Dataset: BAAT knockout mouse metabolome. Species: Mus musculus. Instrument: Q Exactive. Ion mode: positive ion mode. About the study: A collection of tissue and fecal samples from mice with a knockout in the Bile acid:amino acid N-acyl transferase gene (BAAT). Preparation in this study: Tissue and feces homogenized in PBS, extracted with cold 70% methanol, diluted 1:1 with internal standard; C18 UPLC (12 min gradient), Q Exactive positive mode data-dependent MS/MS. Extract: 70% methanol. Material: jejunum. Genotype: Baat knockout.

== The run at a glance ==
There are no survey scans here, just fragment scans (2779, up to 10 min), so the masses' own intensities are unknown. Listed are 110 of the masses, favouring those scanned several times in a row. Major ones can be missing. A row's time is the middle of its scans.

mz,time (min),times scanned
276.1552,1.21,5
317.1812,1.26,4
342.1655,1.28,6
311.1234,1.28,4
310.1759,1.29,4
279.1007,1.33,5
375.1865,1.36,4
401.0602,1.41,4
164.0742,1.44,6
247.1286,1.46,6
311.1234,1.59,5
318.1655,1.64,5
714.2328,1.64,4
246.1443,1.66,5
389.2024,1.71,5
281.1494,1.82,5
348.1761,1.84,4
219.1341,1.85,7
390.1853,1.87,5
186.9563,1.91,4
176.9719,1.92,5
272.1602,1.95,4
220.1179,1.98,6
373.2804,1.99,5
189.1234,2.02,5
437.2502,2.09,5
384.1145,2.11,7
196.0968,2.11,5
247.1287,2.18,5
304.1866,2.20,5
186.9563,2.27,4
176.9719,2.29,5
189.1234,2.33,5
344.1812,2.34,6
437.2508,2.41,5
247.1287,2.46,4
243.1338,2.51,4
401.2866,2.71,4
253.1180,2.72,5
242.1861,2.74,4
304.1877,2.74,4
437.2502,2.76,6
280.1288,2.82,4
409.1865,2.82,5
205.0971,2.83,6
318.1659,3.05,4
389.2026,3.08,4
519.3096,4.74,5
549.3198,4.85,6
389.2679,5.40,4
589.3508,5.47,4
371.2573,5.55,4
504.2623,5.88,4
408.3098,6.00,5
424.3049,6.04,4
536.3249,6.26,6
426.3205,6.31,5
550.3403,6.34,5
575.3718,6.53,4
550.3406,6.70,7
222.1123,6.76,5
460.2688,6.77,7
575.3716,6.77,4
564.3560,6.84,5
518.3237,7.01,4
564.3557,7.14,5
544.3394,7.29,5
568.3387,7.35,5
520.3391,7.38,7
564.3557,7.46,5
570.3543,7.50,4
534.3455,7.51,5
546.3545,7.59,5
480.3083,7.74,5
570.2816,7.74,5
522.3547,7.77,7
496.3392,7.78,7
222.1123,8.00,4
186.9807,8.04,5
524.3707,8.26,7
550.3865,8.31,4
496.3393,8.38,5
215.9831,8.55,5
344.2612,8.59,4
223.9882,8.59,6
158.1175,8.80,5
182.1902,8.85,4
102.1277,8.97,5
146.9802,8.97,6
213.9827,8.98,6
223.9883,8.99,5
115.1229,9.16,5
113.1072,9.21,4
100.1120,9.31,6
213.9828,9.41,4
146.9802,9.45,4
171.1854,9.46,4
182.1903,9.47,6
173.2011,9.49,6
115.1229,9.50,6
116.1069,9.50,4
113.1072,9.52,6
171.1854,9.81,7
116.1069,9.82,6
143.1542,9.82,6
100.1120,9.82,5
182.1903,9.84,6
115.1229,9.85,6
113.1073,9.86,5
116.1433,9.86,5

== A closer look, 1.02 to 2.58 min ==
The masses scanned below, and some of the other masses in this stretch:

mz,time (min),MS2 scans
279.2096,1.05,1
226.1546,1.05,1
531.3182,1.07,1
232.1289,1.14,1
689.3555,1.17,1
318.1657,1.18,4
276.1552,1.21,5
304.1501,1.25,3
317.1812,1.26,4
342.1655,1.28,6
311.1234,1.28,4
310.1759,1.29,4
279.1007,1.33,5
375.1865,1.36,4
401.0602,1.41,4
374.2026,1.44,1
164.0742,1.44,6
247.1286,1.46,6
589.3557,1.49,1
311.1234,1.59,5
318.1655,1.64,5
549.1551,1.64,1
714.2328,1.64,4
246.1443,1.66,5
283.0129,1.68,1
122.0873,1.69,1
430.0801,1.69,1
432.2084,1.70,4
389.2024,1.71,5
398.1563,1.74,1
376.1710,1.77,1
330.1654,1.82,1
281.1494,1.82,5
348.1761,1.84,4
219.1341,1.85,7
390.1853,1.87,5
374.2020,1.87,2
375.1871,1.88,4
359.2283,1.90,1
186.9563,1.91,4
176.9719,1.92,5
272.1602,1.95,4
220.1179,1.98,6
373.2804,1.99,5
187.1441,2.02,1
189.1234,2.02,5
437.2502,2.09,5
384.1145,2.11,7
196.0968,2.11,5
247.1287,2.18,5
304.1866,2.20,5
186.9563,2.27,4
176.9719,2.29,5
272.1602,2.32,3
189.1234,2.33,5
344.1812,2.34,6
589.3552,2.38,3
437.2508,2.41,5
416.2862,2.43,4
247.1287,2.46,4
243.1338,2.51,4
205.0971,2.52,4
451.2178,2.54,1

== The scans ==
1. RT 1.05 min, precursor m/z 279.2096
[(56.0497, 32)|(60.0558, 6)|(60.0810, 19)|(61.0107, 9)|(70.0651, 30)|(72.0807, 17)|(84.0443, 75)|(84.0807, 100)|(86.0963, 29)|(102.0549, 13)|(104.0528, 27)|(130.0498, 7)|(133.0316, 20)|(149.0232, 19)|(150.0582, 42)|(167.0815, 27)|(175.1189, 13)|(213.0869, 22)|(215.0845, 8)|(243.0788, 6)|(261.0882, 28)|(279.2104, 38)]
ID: Small ions: 86.0963 C5H12N+, 72.0807 C4H10N+, 70.0651 C4H8N+, 60.0810 C3H10N+, 56.0497 C3H6N+. Formula: undetermined. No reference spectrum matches.

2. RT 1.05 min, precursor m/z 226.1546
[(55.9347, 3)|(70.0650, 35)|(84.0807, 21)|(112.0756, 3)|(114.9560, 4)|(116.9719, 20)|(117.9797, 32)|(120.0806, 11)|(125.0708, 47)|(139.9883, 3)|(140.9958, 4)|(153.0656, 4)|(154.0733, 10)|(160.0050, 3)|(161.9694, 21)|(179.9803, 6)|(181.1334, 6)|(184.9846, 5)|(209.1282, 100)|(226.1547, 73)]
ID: Mass differences fit NH3 to 209.1282. Ion C11H20N3O2+, likely [M+H]+ of C11H19N3O2; structure open. (p = 0.79) Likely class: Carboxylic acids and derivatives.

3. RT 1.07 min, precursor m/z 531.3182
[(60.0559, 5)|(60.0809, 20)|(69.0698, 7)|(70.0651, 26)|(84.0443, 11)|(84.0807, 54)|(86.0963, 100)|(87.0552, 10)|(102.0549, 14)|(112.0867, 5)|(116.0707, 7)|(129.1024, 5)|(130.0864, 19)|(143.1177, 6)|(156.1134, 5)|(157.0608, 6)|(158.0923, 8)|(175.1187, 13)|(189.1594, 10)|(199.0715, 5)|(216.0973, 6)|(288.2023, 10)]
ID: Small ions: 130.0864 C6H12NO2+, 86.0963 C5H12N+, 84.0807 C5H10N+, 70.0651 C4H8N+, 60.0809 C3H10N+. Tentative formulas, best first: C28H43N4O6+ 0.11. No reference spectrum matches.

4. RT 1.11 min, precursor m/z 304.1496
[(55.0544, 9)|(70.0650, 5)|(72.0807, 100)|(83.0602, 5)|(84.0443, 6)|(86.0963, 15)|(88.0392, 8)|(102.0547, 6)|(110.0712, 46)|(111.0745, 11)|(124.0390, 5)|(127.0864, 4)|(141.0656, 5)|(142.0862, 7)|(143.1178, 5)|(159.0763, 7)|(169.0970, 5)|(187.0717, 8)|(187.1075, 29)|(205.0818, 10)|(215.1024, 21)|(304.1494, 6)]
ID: Ion C12H22N3O6+, likely [M+H]+ of C12H21N3O6; structure open. (p = 0.97)

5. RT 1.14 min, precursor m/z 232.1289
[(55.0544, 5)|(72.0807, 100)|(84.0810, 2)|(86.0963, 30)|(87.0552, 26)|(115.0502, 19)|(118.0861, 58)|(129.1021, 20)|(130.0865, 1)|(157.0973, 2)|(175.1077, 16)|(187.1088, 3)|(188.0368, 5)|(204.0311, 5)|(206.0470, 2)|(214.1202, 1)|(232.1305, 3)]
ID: [M+H]+ of C9H17N3O4; a weak lead is Gly-Gly-Val, CC(C)C(NC(=O)CNC(=O)CN)C(=O)O or something close to it. (p = 0.65) Likely class: Carboxylic acids and derivatives.

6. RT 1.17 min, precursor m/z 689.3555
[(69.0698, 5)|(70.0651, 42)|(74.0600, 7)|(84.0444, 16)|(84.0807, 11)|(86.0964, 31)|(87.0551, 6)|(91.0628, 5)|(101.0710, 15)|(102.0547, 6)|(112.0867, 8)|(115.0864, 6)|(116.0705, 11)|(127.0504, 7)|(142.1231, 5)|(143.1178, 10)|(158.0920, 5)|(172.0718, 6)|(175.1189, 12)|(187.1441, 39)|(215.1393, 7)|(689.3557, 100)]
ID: Small ions: 101.0710 C4H9N2O+, 86.0964 C5H12N+, 84.0807 C5H10N+, 84.0444 C4H6NO+, 70.0651 C4H8N+. Formula: undetermined. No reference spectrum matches.

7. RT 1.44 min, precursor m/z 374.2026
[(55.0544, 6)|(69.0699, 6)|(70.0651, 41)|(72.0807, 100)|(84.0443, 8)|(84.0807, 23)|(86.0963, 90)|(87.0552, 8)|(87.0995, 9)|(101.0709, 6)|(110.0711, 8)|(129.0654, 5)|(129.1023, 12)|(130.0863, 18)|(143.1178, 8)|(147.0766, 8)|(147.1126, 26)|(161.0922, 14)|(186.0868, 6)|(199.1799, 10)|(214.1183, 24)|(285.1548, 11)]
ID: Ion C15H28N5O6+, likely [M+H]+ of C15H27N5O6; structure open. This scan alone may not settle the call. (p = 0.78)

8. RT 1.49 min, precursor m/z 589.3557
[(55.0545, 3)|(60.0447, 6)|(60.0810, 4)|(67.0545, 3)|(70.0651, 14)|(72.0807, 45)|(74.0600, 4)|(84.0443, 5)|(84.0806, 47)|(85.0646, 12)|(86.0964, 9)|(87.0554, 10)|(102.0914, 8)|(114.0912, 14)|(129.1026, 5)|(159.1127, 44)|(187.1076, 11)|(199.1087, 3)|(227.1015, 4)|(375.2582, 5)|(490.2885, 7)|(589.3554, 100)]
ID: Ion formula probably C26H49N6O9+. Another ion of the same compound would help confirm this. (p = 0.63)

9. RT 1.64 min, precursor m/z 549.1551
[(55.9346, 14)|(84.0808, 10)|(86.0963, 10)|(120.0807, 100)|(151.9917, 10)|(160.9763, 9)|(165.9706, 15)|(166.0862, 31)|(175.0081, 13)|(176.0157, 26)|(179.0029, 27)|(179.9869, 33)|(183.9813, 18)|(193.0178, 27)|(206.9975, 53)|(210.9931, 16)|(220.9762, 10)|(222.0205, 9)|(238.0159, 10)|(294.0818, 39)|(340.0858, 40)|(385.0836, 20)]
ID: Small ions: 120.0807 C8H10N+, 86.0963 C5H12N+, 84.0808 C5H10N+. Formula: undetermined. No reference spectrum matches.

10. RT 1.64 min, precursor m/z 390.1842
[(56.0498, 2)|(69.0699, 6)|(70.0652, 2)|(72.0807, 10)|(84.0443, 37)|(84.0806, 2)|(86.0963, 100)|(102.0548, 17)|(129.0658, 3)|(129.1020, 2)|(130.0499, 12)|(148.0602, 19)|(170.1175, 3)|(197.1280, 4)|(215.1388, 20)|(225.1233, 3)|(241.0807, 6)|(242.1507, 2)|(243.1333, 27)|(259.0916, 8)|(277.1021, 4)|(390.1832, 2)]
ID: Small ions: 130.0499 C5H8NO3+, 102.0548 C4H8NO2+, 86.0963 C5H12N+, 84.0443 C4H6NO+, 72.0807 C4H10N+. Formula: undetermined. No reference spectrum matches.

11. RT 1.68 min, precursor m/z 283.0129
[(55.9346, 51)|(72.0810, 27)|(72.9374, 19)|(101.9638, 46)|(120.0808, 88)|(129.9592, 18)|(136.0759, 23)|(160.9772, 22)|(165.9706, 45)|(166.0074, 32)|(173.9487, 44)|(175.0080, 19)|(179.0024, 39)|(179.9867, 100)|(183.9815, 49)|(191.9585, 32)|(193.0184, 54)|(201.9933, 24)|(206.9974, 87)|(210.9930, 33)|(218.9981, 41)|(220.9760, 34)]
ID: Likely iron adduct ion: FeC10H13NO5+. (p = 0.90)

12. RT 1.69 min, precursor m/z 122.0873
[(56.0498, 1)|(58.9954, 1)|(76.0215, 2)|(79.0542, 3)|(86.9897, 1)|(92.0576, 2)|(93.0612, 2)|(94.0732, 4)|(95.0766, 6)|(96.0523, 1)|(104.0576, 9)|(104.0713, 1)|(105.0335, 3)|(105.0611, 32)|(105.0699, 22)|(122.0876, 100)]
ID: Mass differences fit NH3 to 105.0611, HCN to 95.0766. Formula: undetermined. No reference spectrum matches.

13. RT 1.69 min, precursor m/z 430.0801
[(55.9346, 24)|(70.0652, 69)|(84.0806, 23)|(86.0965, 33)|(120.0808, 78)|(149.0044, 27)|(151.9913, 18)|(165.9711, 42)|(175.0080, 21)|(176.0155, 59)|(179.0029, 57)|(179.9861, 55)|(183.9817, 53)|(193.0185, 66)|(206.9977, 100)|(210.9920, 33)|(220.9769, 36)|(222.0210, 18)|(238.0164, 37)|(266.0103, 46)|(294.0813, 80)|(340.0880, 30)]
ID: Likely iron adduct ion: FeC16H24NO9+. (p = 0.69)

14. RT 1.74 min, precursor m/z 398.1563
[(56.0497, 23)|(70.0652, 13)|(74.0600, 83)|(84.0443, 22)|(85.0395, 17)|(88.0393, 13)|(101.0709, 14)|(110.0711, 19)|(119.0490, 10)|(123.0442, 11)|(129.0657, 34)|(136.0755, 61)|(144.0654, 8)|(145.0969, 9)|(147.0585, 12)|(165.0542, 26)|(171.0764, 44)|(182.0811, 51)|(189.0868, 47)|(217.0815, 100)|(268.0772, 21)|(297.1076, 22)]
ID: [M+H]+ of C17H23N3O8; a weak lead is Thr-Asp-Tyr, CC(O)C(N)C(=O)NC(CC(=O)O)C(=O)NC(Cc1ccc(O)cc1)C(=O)O or something close to it. (p = 0.54) Likely class: Polypeptides.

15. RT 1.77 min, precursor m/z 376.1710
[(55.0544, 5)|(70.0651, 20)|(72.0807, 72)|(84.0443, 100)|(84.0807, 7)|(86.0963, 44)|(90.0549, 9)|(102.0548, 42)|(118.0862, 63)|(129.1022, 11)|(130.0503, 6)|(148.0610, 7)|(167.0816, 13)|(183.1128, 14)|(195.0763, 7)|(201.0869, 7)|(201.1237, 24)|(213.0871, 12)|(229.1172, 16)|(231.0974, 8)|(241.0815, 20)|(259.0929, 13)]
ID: [M+H]+ of C15H25N3O8; a weak lead is Glu-Glu-Val, CC(C)C(NC(=O)C(CCC(=O)O)NC(=O)C(N)CCC(=O)O)C(=O)O or something close to it. (p = 0.57) Likely class: Polypeptides.

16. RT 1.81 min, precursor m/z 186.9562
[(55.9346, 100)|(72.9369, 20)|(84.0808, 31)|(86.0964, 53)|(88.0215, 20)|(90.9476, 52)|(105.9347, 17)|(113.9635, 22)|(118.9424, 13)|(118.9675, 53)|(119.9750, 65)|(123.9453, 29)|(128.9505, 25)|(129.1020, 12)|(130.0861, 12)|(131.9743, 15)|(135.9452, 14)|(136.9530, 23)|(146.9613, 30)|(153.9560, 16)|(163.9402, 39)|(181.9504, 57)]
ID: Reads as inorganic or metal-containing ion. (p = 0.80)

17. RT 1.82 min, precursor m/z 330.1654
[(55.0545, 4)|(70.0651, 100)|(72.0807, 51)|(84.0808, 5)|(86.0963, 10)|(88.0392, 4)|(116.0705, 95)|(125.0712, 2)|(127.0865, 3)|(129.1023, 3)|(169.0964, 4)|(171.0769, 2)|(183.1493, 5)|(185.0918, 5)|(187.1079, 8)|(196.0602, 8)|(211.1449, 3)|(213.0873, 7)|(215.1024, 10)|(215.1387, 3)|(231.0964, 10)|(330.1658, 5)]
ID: [M+H]+ of C14H23N3O6; probably Val-Asp-Pro, CC(C)C(N)C(=O)NC(CC(=O)O)C(=O)N1CCCC1C(=O)O or a near isomer. (p = 0.78) Likely class: Carboxylic acids and derivatives.

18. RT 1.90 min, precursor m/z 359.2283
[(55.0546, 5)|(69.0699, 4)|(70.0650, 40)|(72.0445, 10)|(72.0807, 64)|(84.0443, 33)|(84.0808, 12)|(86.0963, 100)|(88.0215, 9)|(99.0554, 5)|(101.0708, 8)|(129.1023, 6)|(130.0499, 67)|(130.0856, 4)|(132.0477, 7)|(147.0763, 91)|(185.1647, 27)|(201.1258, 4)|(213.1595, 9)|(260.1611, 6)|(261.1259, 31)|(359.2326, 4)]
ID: Ion C16H31N4O5+, likely [M+H]+ of C16H30N4O5; structure open. (p = 0.97). Likely class: Polypeptides.
Ranked candidates for C16H30N4O5 [M+H]+:
- Val-Leu-Gln, CC(C)CC(NC(=O)C(N)C(C)C)C(=O)NC(CCC(N)=O)C(=O)O (0.21)
- Val-Ile-Gln, CCC(C)C(NC(=O)C(N)C(C)C)C(=O)NC(CCC(N)=O)C(=O)O (0.12)
- something else (0.67)

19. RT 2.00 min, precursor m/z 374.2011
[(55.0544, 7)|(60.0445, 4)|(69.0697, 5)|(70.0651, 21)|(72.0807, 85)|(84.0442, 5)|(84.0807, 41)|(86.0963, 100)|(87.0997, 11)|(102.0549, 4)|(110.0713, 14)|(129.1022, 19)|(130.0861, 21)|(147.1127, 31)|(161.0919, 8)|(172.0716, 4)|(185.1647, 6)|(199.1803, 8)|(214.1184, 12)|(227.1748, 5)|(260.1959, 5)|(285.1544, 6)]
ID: Small ions: 147.1127 C6H15N2O2+, 86.0963 C5H12N+, 84.0807 C5H10N+, 72.0807 C4H10N+, 70.0651 C4H8N+. Formula: undetermined. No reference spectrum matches.

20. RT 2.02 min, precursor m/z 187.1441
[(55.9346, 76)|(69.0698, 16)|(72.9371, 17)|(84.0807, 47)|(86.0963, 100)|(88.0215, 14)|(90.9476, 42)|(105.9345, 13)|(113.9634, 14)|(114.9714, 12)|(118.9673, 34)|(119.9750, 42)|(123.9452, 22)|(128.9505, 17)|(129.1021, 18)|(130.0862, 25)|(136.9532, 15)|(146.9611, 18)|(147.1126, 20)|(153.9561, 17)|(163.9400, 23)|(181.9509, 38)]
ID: The ion is C9H19N2O2+. This scan alone may not settle the call. Some main peaks are unassigned, so the spectrum may be mixed.

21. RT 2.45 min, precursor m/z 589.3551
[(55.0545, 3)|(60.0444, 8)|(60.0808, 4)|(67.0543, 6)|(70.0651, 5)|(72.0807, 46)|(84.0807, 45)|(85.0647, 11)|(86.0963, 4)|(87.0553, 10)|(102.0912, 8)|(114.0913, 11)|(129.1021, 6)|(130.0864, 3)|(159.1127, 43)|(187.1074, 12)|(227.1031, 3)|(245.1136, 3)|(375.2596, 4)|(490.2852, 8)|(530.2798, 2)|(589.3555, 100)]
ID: Small ions: 159.1127 C7H15N2O2+, 114.0913 C6H12NO+, 85.0647 C5H9O+, 84.0807 C5H10N+, 72.0807 C4H10N+. Tentative formulas, best first: C26H49N6O9+ 0.26. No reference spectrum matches.

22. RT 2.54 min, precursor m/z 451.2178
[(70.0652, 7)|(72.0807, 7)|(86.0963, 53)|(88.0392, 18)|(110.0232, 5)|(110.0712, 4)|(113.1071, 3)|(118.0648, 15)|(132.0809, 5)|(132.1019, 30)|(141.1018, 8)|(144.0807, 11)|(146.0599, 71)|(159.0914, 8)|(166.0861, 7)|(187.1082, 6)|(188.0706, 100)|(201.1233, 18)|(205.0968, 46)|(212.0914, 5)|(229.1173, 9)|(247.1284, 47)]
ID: Ion formula probably C21H31N4O7+. This spectrum alone may not be enough to confirm it. (p = 0.53).
Ranked candidates for C21H30N4O7 [M+H]+:
- CC(C)C(NC(=O)C(N)CCC(=O)O)C(=O)NC(Cc1ccccc1)C(=O)NCC(=O)O (in silico) (0.10)
- something else (0.90)

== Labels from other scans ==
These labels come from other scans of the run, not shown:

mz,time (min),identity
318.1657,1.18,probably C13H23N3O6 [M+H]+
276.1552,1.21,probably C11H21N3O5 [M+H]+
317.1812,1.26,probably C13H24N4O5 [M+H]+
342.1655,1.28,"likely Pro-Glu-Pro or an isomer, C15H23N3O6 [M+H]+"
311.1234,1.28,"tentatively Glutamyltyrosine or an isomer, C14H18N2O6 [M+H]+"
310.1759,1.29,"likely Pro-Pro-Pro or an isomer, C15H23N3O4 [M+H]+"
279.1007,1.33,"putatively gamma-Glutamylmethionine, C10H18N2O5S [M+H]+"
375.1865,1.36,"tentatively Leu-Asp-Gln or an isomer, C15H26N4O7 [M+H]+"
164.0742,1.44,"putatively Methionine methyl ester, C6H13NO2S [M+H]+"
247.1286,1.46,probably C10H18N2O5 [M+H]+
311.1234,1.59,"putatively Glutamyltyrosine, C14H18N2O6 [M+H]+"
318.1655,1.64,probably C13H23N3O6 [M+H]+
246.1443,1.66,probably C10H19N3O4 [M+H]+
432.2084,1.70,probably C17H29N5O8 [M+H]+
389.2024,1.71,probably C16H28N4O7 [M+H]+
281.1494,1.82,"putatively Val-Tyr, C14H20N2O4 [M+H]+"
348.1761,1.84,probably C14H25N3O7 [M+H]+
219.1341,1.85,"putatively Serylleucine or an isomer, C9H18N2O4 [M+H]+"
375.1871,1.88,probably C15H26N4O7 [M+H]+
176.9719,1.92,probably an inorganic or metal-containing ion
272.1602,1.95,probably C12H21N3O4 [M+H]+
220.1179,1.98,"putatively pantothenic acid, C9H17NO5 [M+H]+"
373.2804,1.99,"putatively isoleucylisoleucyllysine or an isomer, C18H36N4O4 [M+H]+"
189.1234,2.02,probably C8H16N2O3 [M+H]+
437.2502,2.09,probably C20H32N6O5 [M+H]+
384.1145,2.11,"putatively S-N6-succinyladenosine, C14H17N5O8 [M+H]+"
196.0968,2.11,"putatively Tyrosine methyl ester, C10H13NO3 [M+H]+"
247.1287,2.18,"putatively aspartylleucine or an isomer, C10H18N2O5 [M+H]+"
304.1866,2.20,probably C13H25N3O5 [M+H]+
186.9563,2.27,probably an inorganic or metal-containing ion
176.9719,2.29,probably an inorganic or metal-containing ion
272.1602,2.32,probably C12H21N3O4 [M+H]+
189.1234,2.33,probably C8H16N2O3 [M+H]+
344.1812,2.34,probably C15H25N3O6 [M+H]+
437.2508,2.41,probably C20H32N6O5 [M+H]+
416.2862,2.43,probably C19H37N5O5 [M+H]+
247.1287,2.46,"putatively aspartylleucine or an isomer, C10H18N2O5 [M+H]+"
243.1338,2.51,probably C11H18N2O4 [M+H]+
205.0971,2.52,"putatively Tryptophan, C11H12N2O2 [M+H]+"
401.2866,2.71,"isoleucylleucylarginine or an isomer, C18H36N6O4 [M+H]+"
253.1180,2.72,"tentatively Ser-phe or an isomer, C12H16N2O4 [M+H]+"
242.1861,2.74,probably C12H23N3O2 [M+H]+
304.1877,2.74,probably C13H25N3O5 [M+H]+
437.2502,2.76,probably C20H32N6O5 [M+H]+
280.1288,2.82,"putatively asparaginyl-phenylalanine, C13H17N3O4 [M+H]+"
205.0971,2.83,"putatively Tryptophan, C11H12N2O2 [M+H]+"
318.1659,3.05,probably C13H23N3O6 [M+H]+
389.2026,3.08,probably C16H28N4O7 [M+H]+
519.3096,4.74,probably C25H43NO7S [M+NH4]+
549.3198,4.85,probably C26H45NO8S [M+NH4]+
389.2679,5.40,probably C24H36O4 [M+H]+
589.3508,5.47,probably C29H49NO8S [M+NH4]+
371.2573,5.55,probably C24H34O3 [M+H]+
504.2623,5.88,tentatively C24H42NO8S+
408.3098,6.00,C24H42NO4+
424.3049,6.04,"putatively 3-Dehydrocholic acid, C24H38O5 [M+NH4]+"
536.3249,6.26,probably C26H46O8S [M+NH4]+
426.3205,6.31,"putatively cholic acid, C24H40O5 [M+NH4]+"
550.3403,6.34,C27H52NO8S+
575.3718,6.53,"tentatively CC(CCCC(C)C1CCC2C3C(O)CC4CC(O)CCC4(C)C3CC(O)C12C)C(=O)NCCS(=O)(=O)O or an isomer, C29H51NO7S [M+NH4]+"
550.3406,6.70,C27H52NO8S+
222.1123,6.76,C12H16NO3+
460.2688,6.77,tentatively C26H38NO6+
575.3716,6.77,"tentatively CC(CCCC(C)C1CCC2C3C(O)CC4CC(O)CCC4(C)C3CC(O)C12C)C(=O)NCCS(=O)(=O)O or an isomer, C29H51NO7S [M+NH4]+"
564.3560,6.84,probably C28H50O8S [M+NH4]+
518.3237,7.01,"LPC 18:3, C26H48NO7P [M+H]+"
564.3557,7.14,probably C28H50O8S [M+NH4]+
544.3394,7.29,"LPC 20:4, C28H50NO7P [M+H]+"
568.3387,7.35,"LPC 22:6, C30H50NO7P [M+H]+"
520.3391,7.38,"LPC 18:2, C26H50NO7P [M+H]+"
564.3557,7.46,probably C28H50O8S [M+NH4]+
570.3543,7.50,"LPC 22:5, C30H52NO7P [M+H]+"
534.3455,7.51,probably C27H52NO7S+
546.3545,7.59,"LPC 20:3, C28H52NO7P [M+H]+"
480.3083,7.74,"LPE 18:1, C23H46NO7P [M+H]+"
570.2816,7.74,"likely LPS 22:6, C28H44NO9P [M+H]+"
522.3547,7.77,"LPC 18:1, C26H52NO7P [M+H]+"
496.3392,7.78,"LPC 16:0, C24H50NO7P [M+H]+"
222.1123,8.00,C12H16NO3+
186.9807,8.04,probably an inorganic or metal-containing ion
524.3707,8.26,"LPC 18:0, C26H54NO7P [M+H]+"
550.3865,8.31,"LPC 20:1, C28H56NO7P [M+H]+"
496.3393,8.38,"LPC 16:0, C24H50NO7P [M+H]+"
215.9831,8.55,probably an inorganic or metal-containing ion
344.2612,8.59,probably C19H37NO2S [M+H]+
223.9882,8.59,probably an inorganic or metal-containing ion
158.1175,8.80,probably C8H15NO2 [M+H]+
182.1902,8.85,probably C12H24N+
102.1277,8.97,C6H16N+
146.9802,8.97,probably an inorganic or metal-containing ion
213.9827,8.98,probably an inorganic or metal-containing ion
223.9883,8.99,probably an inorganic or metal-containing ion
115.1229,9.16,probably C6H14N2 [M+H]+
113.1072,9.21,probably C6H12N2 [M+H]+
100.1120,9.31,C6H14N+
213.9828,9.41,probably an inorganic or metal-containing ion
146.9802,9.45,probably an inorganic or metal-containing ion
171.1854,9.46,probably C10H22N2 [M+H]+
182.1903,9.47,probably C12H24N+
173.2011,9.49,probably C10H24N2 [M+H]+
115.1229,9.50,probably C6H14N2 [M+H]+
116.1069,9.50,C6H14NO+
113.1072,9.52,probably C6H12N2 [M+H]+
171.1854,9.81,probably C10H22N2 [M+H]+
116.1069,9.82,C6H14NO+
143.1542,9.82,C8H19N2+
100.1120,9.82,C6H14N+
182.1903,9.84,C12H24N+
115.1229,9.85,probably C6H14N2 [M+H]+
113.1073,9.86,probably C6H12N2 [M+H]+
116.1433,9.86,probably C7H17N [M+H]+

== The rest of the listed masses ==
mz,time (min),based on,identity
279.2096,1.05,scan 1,unlabelled
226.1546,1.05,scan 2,probably C11H19N3O2 [M+H]+
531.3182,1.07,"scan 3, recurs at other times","unlabelled (perhaps background, or a peak's tail)"
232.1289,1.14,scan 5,"tentatively Gly-Gly-Val or an isomer, C9H17N3O4 [M+H]+"
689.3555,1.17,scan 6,unlabelled
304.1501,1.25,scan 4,probably C12H21N3O6 [M+H]+
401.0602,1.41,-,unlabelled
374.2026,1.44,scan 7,probably C15H27N5O6 [M+H]+
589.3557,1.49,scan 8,tentatively C26H49N6O9+
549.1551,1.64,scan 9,unlabelled
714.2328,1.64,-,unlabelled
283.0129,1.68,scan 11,probably an iron adduct ion
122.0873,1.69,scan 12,unlabelled
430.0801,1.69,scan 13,probably an iron adduct ion
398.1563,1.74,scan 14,"tentatively Thr-Asp-Tyr or an isomer, C17H23N3O8 [M+H]+"
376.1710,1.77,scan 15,"tentatively Glu-Glu-Val or an isomer, C15H25N3O8 [M+H]+"
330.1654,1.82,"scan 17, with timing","likely Val-Asp-Pro or an isomer, C14H23N3O6 [M+H]+, though it may just be [M+H-H2O]+ of the molecule that gives 348.1761 (C14H25N3O7)"
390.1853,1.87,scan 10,unlabelled
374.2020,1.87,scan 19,unlabelled
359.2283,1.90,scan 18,probably C16H30N4O5 [M+H]+
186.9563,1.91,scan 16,probably an inorganic or metal-containing ion
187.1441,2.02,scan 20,probably C9H19N2O2+ (the spectrum may be mixed)
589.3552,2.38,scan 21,unlabelled
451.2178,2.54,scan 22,tentatively C21H31N4O7+
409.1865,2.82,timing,probably [2M+H]+ of the molecule that gives 205.0971 (putatively Tryptophan)

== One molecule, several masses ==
- At 2.83 min, 2 masses probably come from one molecule, putatively Tryptophan (C11H12N2O2): 205.0971 [M+H]+ and 409.1865 [2M+H]+.